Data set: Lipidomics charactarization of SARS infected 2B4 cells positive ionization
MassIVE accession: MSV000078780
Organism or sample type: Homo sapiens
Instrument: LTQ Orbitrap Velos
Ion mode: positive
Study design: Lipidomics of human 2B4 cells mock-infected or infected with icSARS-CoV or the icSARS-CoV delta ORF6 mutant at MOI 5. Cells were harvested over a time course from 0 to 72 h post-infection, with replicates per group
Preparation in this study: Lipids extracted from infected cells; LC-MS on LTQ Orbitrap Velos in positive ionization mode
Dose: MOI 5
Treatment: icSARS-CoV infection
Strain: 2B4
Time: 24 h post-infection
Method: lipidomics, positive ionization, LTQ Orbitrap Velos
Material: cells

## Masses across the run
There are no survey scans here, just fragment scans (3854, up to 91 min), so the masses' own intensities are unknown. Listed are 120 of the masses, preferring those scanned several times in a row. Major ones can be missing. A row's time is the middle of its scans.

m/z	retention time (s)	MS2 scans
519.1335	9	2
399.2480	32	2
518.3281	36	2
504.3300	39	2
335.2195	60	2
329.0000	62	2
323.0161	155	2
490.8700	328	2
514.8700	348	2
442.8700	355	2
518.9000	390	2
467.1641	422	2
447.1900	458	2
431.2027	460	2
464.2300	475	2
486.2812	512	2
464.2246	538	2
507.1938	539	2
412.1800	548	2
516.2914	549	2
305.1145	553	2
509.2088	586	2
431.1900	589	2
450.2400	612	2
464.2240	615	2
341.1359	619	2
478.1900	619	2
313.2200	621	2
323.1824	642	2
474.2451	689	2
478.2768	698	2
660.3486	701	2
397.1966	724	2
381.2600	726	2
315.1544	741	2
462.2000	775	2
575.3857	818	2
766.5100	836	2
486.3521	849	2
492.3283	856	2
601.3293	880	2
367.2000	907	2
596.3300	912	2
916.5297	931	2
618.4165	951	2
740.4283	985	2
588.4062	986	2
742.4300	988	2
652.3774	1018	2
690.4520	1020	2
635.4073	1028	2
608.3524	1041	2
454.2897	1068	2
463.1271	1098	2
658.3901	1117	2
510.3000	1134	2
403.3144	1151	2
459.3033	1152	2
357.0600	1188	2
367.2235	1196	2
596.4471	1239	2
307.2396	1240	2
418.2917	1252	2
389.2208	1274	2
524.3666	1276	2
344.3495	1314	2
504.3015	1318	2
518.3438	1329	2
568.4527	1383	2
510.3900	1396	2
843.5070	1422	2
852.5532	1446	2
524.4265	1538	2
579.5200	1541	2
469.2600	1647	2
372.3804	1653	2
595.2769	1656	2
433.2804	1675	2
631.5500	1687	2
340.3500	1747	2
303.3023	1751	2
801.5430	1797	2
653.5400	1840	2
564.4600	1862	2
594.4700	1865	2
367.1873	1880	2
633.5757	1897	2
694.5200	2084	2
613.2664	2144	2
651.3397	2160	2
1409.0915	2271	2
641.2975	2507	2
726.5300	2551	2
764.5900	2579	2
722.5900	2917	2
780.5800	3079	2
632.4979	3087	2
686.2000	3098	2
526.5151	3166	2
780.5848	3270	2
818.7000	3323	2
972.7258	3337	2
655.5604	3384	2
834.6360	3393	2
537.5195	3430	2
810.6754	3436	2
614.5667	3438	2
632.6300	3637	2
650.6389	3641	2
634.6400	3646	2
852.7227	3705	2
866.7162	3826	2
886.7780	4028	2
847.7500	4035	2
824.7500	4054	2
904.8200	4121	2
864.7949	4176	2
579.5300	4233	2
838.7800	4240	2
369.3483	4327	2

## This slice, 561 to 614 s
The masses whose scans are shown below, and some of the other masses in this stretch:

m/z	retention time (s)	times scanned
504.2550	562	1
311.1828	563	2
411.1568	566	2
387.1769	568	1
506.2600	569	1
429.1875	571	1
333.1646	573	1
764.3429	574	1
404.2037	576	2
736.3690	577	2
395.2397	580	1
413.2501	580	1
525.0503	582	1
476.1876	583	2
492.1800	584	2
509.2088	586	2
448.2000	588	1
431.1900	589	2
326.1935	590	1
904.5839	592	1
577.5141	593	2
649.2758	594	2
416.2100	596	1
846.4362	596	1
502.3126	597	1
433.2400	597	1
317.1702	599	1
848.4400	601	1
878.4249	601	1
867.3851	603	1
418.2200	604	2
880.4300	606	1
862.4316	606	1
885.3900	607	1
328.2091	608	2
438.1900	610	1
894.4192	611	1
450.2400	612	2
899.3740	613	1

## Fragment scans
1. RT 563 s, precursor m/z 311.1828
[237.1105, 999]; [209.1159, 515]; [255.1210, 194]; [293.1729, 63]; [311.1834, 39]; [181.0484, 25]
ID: Ion C17H27O5+, likely [M+H]+ of C17H26O5; structure open.
Assigned peaks:
- 209.1159: C12H17O3+
- 237.1105: C13H17O4+ (C4H10O lost)
- 255.1210: C13H19O5+ (C4H8 lost)
- 293.1729: C17H25O4+ (H2O lost)
- 311.1834: precursor

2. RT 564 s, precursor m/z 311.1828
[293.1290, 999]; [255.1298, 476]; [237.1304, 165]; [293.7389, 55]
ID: Ion formula probably C17H27O5+. A better scan would help confirm this. Some main peaks are unassigned, so the spectrum may be mixed.

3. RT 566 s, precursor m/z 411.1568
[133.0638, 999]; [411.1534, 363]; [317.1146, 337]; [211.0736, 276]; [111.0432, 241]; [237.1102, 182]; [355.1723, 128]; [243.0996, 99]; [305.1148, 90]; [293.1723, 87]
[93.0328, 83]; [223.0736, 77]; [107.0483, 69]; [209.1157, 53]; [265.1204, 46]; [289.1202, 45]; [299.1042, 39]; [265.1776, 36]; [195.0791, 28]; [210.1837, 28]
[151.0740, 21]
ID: Low-mass fragments fit 111.0432 C6H7O2+, 107.0483 C7H7O+, 93.0328 C6H5O+. Tentative formulas, best first: C27H23O4+ 0.15.

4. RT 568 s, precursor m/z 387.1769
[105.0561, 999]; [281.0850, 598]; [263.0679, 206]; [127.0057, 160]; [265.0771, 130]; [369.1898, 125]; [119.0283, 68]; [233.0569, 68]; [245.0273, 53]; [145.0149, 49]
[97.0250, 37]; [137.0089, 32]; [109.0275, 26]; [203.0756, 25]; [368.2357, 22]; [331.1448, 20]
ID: Ion formula probably C22H27O6+. A better scan would help confirm this. Some main peaks are unassigned, so the spectrum may be mixed.

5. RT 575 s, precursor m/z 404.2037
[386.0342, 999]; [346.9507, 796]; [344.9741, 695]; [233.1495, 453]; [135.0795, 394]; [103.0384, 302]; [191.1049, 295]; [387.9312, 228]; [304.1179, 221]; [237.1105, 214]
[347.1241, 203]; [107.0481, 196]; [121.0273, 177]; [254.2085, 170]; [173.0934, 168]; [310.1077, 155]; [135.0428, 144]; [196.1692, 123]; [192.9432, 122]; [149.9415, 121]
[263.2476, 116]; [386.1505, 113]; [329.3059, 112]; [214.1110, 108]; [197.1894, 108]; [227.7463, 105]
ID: Ion formula probably C22H30NO6+.

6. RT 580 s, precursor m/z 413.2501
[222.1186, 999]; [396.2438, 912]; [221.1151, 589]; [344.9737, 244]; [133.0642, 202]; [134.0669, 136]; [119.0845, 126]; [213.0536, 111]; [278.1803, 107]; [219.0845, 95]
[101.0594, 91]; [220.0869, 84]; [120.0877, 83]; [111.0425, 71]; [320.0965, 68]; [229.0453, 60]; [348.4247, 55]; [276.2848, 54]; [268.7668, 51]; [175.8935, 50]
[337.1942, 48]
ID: Ion formula probably C22H37O7+. A better scan would help confirm this. Some main peaks are unassigned, so the spectrum may be mixed.

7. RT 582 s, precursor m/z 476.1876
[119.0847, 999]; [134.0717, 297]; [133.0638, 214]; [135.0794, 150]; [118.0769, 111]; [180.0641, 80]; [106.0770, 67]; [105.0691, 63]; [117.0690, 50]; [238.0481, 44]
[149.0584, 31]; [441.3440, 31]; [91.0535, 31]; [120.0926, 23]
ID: Ion formula probably C24H30NO9+. Another ion of the same compound would help confirm this.
Assigned peaks:
- 105.0691: C8H9+
- 117.0690: C9H9+
- 118.0769: C9H10+•
- 119.0847: C9H11+
- 133.0638: C9H9O+
- 134.0717: C9H10O+•
- 135.0794: C9H11O+
- 180.0641: C9H10NO3+
- 238.0481: C14H8NO3+

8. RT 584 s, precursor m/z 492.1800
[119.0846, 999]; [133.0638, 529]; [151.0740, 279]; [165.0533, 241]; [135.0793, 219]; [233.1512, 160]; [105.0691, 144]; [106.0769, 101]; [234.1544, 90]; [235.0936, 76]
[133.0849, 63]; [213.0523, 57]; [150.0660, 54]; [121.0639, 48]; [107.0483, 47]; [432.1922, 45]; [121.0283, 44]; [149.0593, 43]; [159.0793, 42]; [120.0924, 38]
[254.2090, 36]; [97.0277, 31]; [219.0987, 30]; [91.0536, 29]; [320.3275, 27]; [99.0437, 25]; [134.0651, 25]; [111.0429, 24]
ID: Low-mass fragments fit 135.0793 C9H11O+, 133.0849 C6H13O3+, 119.0846 C9H11+, 105.0691 C8H9+.

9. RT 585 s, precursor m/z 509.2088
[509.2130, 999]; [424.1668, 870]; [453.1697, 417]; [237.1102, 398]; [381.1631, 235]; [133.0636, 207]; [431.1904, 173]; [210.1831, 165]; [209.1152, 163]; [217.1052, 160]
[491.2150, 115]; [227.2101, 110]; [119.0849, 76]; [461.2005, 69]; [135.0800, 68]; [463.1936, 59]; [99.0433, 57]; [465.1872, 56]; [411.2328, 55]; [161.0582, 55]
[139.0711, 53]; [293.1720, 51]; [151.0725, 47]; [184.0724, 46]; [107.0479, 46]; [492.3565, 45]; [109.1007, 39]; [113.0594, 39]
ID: Low-mass fragments fit 135.0800 C9H11O+, 119.0849 C9H11+, 99.0433 C5H7O2+.

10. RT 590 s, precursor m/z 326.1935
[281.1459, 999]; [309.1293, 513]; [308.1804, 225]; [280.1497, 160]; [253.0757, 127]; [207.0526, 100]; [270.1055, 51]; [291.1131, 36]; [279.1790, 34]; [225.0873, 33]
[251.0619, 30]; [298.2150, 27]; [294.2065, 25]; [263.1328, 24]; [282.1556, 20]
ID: Composition C17H28NO5+; not identified further. A better scan would help confirm this. Some main peaks are unassigned, so the spectrum may be mixed.

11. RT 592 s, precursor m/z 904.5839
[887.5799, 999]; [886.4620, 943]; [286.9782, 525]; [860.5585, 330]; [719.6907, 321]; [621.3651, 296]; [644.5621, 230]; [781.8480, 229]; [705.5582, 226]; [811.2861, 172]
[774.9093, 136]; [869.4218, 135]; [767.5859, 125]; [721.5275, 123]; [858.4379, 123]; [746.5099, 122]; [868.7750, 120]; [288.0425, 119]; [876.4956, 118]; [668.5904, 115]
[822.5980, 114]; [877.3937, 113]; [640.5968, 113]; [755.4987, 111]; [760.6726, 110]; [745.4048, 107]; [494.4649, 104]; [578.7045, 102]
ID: Ion formula probably C47H87NO13P+.
Assigned peaks:
- 286.9782: C6H8O11P+
- 640.5968: C43H78NO2+
- 705.5582: C43H77O7+
- 721.5275: C46H74O4P+
- 746.5099: C36H77NO12P+
- 860.5585: C45H83NO12P+ (C2H4O lost)
- 887.5799: C47H86NO12P+•

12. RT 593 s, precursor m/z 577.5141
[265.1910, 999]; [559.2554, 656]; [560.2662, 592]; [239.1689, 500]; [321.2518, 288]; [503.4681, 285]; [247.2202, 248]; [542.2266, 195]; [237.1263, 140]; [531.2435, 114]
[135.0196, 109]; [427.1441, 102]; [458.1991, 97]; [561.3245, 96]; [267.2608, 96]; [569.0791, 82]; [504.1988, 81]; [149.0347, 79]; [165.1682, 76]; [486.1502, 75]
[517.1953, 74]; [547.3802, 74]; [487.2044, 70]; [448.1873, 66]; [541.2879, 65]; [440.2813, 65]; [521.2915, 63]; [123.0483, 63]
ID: Composition C37H69O4+; not identified further. A better scan would help confirm this.

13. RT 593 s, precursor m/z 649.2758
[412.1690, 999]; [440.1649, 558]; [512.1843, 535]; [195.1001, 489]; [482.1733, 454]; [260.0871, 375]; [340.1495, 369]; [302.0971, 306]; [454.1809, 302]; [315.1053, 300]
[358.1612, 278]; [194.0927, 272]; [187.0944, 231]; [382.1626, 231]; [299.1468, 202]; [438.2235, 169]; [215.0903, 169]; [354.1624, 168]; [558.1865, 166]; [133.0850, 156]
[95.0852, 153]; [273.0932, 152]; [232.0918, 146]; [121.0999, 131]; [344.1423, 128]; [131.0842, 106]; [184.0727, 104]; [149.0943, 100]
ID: Low-mass fragments fit 133.0850 C6H13O3+, 131.0842 C10H11+, 121.0999 C9H13+, 95.0852 C7H11+.

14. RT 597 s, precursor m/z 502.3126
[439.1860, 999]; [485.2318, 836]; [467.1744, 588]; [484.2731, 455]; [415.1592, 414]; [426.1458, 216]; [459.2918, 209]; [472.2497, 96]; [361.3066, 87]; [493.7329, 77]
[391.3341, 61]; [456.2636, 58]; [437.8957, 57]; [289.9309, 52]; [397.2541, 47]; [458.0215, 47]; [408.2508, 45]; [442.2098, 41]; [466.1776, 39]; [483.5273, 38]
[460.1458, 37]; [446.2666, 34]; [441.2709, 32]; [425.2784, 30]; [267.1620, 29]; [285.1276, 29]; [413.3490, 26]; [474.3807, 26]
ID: Composition C29H44NO6+; not identified further. A better scan would help confirm this. Some main peaks are unassigned, so the spectrum may be mixed.

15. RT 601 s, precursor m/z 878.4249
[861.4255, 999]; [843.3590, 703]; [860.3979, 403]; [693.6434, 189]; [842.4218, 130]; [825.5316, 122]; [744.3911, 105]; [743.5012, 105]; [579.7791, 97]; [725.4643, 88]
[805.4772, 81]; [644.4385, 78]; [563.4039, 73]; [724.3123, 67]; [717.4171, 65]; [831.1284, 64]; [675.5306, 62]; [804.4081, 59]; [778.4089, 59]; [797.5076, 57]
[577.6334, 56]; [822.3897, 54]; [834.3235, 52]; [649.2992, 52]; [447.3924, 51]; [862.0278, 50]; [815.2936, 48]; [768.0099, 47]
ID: Ion formula probably C48H64NO14+. Another ion of the same compound would help confirm this.

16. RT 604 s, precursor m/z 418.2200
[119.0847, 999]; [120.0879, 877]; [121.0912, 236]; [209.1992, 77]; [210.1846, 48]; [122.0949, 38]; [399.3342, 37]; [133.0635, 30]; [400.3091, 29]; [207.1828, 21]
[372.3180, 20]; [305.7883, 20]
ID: Ion formula probably C23H32NO6+. Another ion of the same compound would help confirm this.

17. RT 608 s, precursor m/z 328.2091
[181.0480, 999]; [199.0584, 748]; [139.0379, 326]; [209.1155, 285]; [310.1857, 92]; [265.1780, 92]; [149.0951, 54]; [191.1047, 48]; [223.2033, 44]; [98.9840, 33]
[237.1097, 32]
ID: Ion C17H30NO5+, likely [M+NH4]+ of C17H26O5; structure open. A better scan would help confirm this.
Assigned peaks:
- 139.0379: C7H7O3+
- 149.0951: C10H13O+
- 199.0584: C9H11O5+
- 209.1155: C12H17O3+
- 223.2033: C15H27O+
- 265.1780: C16H25O3+ (CH5NO2 lost)

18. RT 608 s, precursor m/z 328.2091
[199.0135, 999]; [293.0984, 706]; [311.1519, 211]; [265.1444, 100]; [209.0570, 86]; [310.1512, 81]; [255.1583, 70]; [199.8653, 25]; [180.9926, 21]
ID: Ion formula probably C17H30NO5+. A better scan would help confirm this. Some main peaks are unassigned, so the spectrum may be mixed.

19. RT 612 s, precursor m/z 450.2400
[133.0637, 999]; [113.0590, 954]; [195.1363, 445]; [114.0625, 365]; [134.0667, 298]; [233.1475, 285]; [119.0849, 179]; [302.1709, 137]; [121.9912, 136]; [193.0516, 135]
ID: Low-mass fragments fit 119.0849 C9H11+, 113.0590 C6H9O2+.

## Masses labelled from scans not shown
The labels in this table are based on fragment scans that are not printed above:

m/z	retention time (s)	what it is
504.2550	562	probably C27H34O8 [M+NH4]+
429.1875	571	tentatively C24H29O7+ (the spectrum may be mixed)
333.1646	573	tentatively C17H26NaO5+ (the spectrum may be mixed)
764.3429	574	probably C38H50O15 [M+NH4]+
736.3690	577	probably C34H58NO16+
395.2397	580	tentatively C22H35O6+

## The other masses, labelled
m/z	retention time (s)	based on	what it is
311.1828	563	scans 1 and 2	probably C17H26O5 [M+H]+
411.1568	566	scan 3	unknown
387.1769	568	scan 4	tentatively C22H27O6+ (the spectrum may be mixed)
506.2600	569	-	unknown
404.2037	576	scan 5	tentatively C22H30NO6+
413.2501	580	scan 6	tentatively C22H37O7+ (the spectrum may be mixed)
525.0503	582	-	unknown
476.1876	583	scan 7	tentatively C24H30NO9+
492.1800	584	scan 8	unknown
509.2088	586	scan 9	unknown
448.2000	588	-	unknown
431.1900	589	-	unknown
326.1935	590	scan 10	probably C17H28NO5+ (the spectrum may be mixed)
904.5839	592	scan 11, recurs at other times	tentatively C47H87NO13P+ (perhaps background, or a peak's tail)
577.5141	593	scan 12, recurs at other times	probably C37H69O4+ (perhaps background, or a peak's tail)
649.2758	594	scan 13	unknown
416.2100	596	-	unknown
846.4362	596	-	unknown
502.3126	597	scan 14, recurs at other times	probably C29H44NO6+ (the spectrum may be mixed) (perhaps background, or a peak's tail)
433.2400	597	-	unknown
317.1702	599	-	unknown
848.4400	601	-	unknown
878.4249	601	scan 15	tentatively C48H64NO14+
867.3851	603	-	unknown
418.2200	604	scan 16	tentatively C23H32NO6+
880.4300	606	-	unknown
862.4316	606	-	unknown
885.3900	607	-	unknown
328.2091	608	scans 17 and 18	probably C17H26O5 [M+NH4]+
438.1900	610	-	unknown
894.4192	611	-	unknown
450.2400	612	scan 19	unknown
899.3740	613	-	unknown